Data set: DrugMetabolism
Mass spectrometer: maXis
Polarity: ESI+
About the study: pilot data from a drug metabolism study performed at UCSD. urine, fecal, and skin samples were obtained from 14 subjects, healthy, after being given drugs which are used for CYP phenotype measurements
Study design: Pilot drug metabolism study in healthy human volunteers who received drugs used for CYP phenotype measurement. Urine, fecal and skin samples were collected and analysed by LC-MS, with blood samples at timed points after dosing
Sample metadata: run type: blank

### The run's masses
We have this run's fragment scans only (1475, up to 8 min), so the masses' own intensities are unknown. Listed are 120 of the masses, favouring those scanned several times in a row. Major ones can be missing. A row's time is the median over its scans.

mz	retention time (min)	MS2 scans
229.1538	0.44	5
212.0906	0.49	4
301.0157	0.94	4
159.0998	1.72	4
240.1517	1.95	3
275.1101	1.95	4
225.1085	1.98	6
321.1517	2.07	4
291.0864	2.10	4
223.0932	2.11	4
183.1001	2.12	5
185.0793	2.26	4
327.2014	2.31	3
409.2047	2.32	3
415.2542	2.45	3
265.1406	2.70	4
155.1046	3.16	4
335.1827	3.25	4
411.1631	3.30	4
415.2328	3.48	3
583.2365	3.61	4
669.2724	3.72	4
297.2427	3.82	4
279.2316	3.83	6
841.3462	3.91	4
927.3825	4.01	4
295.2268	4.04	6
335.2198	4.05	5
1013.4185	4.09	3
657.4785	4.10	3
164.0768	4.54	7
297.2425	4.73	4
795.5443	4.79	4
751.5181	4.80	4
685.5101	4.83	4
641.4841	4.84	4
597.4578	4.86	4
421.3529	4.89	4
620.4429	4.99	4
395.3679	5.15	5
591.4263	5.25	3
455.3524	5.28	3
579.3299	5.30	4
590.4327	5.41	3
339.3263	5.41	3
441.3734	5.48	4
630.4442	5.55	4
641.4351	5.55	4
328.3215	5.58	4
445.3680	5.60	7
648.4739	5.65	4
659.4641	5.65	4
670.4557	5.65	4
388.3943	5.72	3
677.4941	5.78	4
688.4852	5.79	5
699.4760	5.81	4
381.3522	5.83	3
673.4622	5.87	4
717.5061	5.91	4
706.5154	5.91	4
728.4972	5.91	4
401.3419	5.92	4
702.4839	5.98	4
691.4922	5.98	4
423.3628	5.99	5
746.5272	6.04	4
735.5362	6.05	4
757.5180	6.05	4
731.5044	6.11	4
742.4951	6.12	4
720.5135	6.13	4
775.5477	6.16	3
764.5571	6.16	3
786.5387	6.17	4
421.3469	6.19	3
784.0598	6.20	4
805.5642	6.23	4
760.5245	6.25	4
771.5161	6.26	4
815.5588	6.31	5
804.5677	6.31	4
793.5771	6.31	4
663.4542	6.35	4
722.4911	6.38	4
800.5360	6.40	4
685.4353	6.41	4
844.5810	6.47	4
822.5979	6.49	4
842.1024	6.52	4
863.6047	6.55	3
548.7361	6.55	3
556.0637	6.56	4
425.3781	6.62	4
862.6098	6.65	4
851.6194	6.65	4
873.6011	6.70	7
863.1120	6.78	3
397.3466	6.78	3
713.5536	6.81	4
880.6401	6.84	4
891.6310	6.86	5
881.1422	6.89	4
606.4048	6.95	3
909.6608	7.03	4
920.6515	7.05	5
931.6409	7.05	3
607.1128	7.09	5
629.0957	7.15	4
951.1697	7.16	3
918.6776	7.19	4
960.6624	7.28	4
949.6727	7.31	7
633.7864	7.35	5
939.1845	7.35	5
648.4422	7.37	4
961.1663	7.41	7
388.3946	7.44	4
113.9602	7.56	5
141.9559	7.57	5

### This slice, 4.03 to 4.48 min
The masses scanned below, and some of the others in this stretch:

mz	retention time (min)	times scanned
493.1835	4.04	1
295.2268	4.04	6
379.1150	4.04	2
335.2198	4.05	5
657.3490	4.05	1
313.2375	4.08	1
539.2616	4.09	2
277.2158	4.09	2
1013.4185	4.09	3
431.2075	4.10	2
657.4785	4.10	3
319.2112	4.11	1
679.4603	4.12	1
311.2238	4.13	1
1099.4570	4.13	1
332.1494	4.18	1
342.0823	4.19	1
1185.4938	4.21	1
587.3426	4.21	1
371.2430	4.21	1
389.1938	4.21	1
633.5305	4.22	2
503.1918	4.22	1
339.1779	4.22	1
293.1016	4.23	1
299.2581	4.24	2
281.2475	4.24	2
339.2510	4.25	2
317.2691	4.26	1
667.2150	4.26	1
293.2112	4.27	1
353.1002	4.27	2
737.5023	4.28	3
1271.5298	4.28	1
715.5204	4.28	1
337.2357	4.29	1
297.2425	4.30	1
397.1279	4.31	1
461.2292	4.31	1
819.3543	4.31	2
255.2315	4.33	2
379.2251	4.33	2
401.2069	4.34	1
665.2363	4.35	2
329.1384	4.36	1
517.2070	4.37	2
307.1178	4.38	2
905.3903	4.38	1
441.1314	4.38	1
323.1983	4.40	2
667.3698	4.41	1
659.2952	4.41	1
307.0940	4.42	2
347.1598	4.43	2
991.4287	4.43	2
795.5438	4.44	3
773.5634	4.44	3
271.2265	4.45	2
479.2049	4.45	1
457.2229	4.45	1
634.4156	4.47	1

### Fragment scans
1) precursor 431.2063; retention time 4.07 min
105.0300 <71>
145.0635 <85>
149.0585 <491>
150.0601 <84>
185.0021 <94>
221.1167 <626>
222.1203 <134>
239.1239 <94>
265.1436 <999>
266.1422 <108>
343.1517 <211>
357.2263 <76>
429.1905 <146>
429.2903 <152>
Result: Tentative composition C24H31O7+.
Annotated peaks: 343.1517 = C20H23O5+ loss of C4H8O2; 265.1436 = C15H21O4+ loss of C9H10O3; 221.1167 = C13H17O3+; 149.0585 = C9H9O2+; 145.0635 = C10H9O+

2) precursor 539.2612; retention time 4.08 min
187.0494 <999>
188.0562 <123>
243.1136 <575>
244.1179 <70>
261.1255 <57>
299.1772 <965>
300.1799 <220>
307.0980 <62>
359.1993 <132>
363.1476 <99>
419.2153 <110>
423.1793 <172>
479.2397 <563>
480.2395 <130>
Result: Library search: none. Formula: undetermined. Losses from the precursor: C2H4O2 to 479.2397, C6H12O6 to 359.1993.

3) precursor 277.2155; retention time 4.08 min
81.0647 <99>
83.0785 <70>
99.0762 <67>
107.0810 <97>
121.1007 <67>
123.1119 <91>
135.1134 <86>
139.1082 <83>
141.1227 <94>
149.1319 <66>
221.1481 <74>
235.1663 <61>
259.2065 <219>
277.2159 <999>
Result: Tentative composition C18H29O2+.

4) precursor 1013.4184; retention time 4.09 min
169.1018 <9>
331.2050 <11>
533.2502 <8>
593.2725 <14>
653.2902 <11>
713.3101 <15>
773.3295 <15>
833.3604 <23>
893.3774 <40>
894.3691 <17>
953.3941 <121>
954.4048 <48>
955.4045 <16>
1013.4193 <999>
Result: Tentative composition C46H70NaO23+. This scan alone may not settle the call.
Annotated peaks: 1013.4193 = C46H70NaO23+ precursor; 953.3941 = C44H66NaO21+ loss of C2H4O2; 169.1018 = C13H13+

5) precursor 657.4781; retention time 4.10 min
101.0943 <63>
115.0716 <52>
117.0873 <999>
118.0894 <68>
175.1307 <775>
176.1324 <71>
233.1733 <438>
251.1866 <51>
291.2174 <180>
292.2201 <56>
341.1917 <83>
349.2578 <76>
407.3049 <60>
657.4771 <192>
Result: Composition C33H69O12+; not identified further. Likely class: Organooxygen compounds.
Annotated peaks: 657.4771 = C33H69O12+ precursor; 349.2578 = C18H37O6+; 291.2174 = C15H31O5+; 251.1866 = C12H27O5+; 233.1733 = C12H25O4+; 175.1307 = C9H19O3+; 101.0943 = C6H13O+

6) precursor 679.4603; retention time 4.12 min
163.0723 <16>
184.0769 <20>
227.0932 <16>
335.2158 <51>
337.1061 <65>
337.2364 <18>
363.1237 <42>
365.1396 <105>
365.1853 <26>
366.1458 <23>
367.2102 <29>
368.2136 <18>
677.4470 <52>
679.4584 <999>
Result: [M+Na]+ of C33H68O12, probably PPG (11), CC(O)COC(C)COC(C)COC(C)COC(C)COC(C)COC(C)COC(C)COC(C)COC(C)COC(C)CO. This ion alone may not settle the call.

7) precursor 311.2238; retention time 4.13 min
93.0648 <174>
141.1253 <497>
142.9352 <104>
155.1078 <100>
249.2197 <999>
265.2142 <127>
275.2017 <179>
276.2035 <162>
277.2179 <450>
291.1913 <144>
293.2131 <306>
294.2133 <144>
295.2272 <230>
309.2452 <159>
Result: Composition C18H31O4+; not identified further. This scan alone may not settle the call.

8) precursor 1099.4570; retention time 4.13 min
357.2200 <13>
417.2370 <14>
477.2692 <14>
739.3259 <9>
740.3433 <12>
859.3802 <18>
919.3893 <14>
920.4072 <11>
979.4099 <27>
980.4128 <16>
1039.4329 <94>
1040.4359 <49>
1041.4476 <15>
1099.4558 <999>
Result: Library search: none. Formula: undetermined. Losses from the precursor: C2H4O2 to 1039.4329, C6H12O6 to 919.3893.

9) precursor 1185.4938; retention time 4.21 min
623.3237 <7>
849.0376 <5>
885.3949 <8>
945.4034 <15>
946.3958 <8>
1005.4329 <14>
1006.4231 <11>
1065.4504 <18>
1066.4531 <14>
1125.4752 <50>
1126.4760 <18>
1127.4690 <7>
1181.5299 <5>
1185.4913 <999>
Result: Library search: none. Formula: undetermined. Losses from the precursor: C2H4O2 to 1125.4752, C6H12O6 to 1005.4329.

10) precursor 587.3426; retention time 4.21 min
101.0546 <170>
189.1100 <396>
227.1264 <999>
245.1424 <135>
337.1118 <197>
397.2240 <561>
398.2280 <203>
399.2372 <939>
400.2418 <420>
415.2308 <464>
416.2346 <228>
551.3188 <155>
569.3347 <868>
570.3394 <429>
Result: Tentative composition C30H51O11+.
Annotated peaks: 569.3347 = C30H49O10+ loss of H2O; 551.3188 = C30H47O9+ loss of 2 H2O; 415.2308 = C21H35O8+ loss of C9H16O3; 399.2372 = C21H35O7+ loss of C9H16O4; 397.2240 = C21H33O7+ loss of C9H18O4; 337.1118 = C13H21O10+; 227.1264 = C12H19O4+; 189.1100 = C9H17O4+

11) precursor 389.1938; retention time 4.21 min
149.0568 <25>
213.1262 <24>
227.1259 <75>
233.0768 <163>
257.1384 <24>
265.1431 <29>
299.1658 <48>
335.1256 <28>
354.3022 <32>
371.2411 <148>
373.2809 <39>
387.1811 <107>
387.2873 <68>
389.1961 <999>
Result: Tentative composition C20H30NaO6+. This scan alone may not settle the call.

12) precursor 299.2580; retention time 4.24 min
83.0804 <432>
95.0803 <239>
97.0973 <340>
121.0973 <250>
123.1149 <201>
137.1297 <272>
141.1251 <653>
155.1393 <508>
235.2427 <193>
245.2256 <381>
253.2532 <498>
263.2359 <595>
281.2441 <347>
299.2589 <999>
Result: Composition C18H35O3+; not identified further. This scan alone may not settle the call.

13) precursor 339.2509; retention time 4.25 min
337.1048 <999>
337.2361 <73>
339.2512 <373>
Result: Tentative composition C18H36NaO4+. This scan alone may not settle the call. Some main peaks are unassigned, so the spectrum may be mixed.

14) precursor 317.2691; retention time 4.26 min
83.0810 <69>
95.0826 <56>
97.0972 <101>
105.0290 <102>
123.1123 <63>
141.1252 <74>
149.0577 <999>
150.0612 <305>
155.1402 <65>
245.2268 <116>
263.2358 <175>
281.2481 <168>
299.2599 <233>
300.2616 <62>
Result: C18H37O4+; most likely C18H36O4 as [M+H]+. No structure assigned. Some main peaks are unassigned, so the spectrum may be mixed.

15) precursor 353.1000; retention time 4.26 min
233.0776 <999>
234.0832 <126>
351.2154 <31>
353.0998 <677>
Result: C18H18NaO6+; most likely C18H18O6 as [M+Na]+. No structure assigned.
Possible structures for C18H18O6 [M+Na]+ (probability): O=C(OCCOCCOC(=O)c1ccccc1O)c1ccccc1 (in silico), p=0.22; something else, p=0.78

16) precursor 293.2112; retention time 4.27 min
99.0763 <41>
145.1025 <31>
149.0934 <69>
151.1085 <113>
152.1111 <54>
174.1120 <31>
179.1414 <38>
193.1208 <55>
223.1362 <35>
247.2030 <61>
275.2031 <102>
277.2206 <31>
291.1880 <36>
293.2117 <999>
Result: Composition C18H29O3+; not identified further. This scan alone may not settle the call.

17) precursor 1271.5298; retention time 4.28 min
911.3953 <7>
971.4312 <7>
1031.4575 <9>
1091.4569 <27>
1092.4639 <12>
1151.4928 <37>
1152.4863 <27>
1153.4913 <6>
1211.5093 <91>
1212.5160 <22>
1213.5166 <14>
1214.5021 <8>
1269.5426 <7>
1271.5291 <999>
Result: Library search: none. Formula: undetermined. Losses from the precursor: C2H4O2 to 1211.5093, C6H12O6 to 1091.4569.

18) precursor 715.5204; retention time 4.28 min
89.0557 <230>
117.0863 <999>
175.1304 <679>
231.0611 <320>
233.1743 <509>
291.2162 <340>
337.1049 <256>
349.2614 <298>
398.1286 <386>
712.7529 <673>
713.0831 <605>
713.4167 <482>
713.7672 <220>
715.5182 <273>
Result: Tentative composition C36H75O13+. Some main peaks are unassigned, so the spectrum may be mixed.

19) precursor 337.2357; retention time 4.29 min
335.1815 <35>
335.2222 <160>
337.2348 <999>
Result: Tentative composition C18H34NaO4+. This scan alone may not settle the call.

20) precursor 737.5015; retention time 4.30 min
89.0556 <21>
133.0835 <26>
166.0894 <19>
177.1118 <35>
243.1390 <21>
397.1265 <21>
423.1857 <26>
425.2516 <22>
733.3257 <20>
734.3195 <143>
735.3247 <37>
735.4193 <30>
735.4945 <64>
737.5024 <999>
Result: Tentative composition C36H74NaO13+. This ion alone may not settle the call.

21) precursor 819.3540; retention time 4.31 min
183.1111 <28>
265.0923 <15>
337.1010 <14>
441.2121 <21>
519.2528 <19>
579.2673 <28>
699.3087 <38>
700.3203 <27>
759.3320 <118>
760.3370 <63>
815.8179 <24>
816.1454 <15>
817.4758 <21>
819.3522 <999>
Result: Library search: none. Formula: undetermined. Losses from the precursor: C2H4O2 to 759.3320.

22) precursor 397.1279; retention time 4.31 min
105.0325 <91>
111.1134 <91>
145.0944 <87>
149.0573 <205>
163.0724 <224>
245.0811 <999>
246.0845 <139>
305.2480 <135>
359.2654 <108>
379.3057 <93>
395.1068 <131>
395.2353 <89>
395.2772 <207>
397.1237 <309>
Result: Tentative composition C20H22NaO7+. This scan alone may not settle the call.
Annotated peaks: 397.1237 = C20H22NaO7+ precursor; 245.0811 = C14H13O4+ loss of C6H9NaO3; 163.0724 = C8H12NaO2+; 149.0573 = C7H10NaO2+; 105.0325 = C7H5O+

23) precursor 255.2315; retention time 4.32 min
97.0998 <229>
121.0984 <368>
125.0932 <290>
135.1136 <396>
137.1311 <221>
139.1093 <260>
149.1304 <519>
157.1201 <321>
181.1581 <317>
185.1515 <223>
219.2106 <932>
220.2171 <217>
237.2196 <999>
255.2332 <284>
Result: Composition C16H31O2+; not identified further. This scan alone may not settle the call.
Annotated peaks: 255.2332 = C16H31O2+ precursor; 237.2196 = C16H29O+ loss of H2O; 219.2106 = C16H27+ loss of 2 H2O; 185.1515 = C11H21O2+ loss of C5H10; 181.1581 = C12H21O+ loss of C4H10O; 157.1201 = C9H17O2+ loss of C7H14; 137.1311 = C10H17+ loss of C6H14O2; 97.0998 = C7H13+ loss of C9H18O2

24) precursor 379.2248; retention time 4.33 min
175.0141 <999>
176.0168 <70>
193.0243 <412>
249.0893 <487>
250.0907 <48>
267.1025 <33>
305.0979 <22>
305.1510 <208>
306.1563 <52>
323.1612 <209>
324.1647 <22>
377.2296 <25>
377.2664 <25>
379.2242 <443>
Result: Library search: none. Ranked ion formulas (unconfirmed): C17H35N2O5S+, score 0.11. Losses from the precursor: C4H8 to 323.1612.

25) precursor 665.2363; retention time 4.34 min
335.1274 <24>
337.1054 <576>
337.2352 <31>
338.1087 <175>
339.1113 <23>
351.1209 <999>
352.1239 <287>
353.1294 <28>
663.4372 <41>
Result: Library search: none. Ranked ion formulas (unconfirmed): C39H37O10+, score 0.15.

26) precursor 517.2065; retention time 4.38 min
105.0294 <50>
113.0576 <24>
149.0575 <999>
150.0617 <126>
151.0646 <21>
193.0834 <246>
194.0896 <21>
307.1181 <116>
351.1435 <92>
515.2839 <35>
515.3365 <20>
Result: Tentative composition C27H33O10+. Likely class: Benzene and substituted derivatives.
Annotated peaks: 351.1435 = C18H23O7+ loss of C9H10O3; 307.1181 = C16H19O6+; 193.0834 = C11H13O3+; 149.0575 = C9H9O2+
Possible structures for C27H32O10 [M+H]+ (probability): O=C(CCCC(=O)OCCOCCOC(=O)c1ccccc1)OCCOCCOC(=O)c1ccccc1 (in silico), p=0.15; CC(C)(C(=O)OCCOCCOC(=O)c1ccccc1)C(=O)OCCOCCOC(=O)c1ccccc1 (in silico), p=0.03; something else, p=0.82

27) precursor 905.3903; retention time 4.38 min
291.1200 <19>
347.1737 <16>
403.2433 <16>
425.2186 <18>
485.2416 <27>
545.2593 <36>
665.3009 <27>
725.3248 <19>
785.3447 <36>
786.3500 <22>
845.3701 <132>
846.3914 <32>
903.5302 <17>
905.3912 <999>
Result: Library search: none. Formula: undetermined. Losses from the precursor: C2H4O2 to 845.3701, C6H12O6 to 725.3248.

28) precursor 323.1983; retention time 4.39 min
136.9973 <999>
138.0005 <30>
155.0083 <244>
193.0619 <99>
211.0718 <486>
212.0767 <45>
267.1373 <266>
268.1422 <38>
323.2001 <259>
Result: Tentative composition C15H32O5P+. This scan alone may not settle the call.

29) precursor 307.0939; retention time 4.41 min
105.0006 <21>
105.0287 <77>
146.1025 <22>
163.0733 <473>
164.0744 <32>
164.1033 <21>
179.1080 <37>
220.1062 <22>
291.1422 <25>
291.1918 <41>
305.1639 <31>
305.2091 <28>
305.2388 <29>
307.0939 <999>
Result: Tentative composition C17H16NaO4+.

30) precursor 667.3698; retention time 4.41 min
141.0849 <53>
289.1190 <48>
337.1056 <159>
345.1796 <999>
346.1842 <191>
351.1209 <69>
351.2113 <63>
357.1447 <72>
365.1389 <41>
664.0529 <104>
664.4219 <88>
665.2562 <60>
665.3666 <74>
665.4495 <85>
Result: Tentatively butyl 3-dibutoxyphosphorylpropanoate, CCCCOC(=O)CCP(=O)(OCCCC)OCCCC (C15H31O5P, [2M+Na]+). Likely class: Organic phosphonic acids and derivatives. This ion alone may not settle the call.

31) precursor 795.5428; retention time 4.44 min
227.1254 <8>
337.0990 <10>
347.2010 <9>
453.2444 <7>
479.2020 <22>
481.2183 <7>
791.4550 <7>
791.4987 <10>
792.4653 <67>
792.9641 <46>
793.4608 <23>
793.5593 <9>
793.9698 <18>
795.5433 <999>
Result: Tentative composition C39H80NaO14+. This ion alone may not settle the call.

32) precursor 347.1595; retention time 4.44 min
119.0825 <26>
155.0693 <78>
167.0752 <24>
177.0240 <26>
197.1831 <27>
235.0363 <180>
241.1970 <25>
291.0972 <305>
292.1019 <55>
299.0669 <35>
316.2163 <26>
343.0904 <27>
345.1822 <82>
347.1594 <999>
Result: Tentative composition C14H29NaO6P+.
Annotated peaks: 347.1594 = C14H29NaO6P+ precursor; 291.0972 = C10H21NaO6P+ loss of C4H8; 155.0693 = C8H11O3+

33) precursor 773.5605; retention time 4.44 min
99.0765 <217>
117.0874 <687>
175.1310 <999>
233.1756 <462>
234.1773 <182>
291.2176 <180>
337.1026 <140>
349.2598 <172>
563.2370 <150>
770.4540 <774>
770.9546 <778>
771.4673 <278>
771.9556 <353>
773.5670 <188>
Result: Tentative composition C39H81O14+. This scan alone may not settle the call. Some main peaks are unassigned, so the spectrum may be mixed.

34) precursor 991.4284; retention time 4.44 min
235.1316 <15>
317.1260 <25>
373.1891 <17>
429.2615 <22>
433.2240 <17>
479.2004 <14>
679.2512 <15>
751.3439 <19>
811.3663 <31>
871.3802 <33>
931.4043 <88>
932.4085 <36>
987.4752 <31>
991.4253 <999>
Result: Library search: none. Formula: undetermined. Losses from the precursor: C2H4O2 to 931.4043, C6H12O6 to 811.3663.

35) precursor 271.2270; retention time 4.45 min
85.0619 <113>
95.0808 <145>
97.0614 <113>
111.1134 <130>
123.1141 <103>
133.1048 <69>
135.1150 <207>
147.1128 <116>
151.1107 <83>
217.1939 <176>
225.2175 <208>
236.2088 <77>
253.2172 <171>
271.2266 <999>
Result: Tentative composition C16H31O3+.

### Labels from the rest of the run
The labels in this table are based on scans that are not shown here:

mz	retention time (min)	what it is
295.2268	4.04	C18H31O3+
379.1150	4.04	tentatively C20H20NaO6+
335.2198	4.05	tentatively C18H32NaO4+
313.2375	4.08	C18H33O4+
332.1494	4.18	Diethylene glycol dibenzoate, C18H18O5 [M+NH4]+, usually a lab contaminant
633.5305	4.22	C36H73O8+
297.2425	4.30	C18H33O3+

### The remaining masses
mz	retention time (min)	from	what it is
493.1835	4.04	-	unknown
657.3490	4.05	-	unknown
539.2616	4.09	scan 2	unknown
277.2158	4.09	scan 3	tentatively C18H29O2+
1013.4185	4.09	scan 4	tentatively C46H70NaO23+
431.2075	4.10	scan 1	tentatively C24H31O7+
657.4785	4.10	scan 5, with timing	probably [M+H]+ of the molecule that gives 679.4603 (likely PPG (11)), usually a lab contaminant
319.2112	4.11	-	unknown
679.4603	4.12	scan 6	likely PPG (11), C33H68O12 [M+Na]+, usually a lab contaminant
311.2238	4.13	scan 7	probably C18H31O4+
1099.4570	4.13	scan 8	unknown
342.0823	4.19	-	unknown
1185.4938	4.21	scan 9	unknown
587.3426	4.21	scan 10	tentatively C30H51O11+
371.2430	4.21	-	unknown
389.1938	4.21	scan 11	tentatively C20H30NaO6+
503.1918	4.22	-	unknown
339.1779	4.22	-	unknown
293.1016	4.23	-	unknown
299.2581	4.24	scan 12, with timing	probably [M+H-H2O]+ of the molecule that gives 317.2691 (C18H36O4)
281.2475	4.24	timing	probably [M+H-2H2O]+ of the molecule that gives 317.2691 (C18H36O4)
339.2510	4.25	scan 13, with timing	probably [M+Na]+ of the molecule that gives 317.2691 (C18H36O4)
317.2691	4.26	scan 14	probably C18H36O4 [M+H]+ (the spectrum may be mixed)
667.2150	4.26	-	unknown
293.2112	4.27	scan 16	probably C18H29O3+
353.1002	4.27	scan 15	probably C18H18O6 [M+Na]+
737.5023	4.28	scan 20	tentatively C36H74NaO13+
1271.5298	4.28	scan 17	unknown
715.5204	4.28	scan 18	tentatively C36H75O13+ (the spectrum may be mixed)
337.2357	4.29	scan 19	tentatively C18H34NaO4+
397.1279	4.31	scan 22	tentatively C20H22NaO7+
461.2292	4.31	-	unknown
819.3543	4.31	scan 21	unknown
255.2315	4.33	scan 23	probably C16H31O2+
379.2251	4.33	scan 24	unknown
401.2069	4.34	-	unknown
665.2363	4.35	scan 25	unknown
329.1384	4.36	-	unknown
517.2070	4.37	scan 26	tentatively C27H33O10+
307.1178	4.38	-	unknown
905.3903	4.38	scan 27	unknown
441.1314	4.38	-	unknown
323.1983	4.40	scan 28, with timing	probably [M+H]+ of the molecule that gives 667.3698 (tentatively butyl 3-dibutoxyphosphorylpropanoate), usually a lab contaminant
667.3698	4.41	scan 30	tentatively butyl 3-dibutoxyphosphorylpropanoate, C15H31O5P [2M+Na]+, usually a lab contaminant
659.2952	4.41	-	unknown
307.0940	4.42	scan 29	tentatively C17H16NaO4+
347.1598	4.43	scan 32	tentatively C14H29NaO6P+
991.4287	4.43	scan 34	unknown
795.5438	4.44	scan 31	tentatively C39H80NaO14+
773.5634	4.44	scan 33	tentatively C39H81O14+ (the spectrum may be mixed)
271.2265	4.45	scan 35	tentatively C16H31O3+
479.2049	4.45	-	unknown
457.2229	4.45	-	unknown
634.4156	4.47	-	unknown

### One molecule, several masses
- At 4.12 min, 2 masses probably come from one molecule, likely PPG (11) (C33H68O12), usually a lab contaminant: 679.4603 [M+Na]+ and 657.4785 [M+H]+.
- At 4.26 min, 4 masses probably come from one molecule, C18H36O4: 317.2691 [M+H]+, 339.2510 [M+Na]+, 299.2581 [M+H-H2O]+ and 281.2475 [M+H-2H2O]+.
- At 4.41 min, 2 masses probably come from one molecule, tentatively butyl 3-dibutoxyphosphorylpropanoate (C15H31O5P), usually a lab contaminant: 667.3698 [2M+Na]+ and 323.1983 [M+H]+.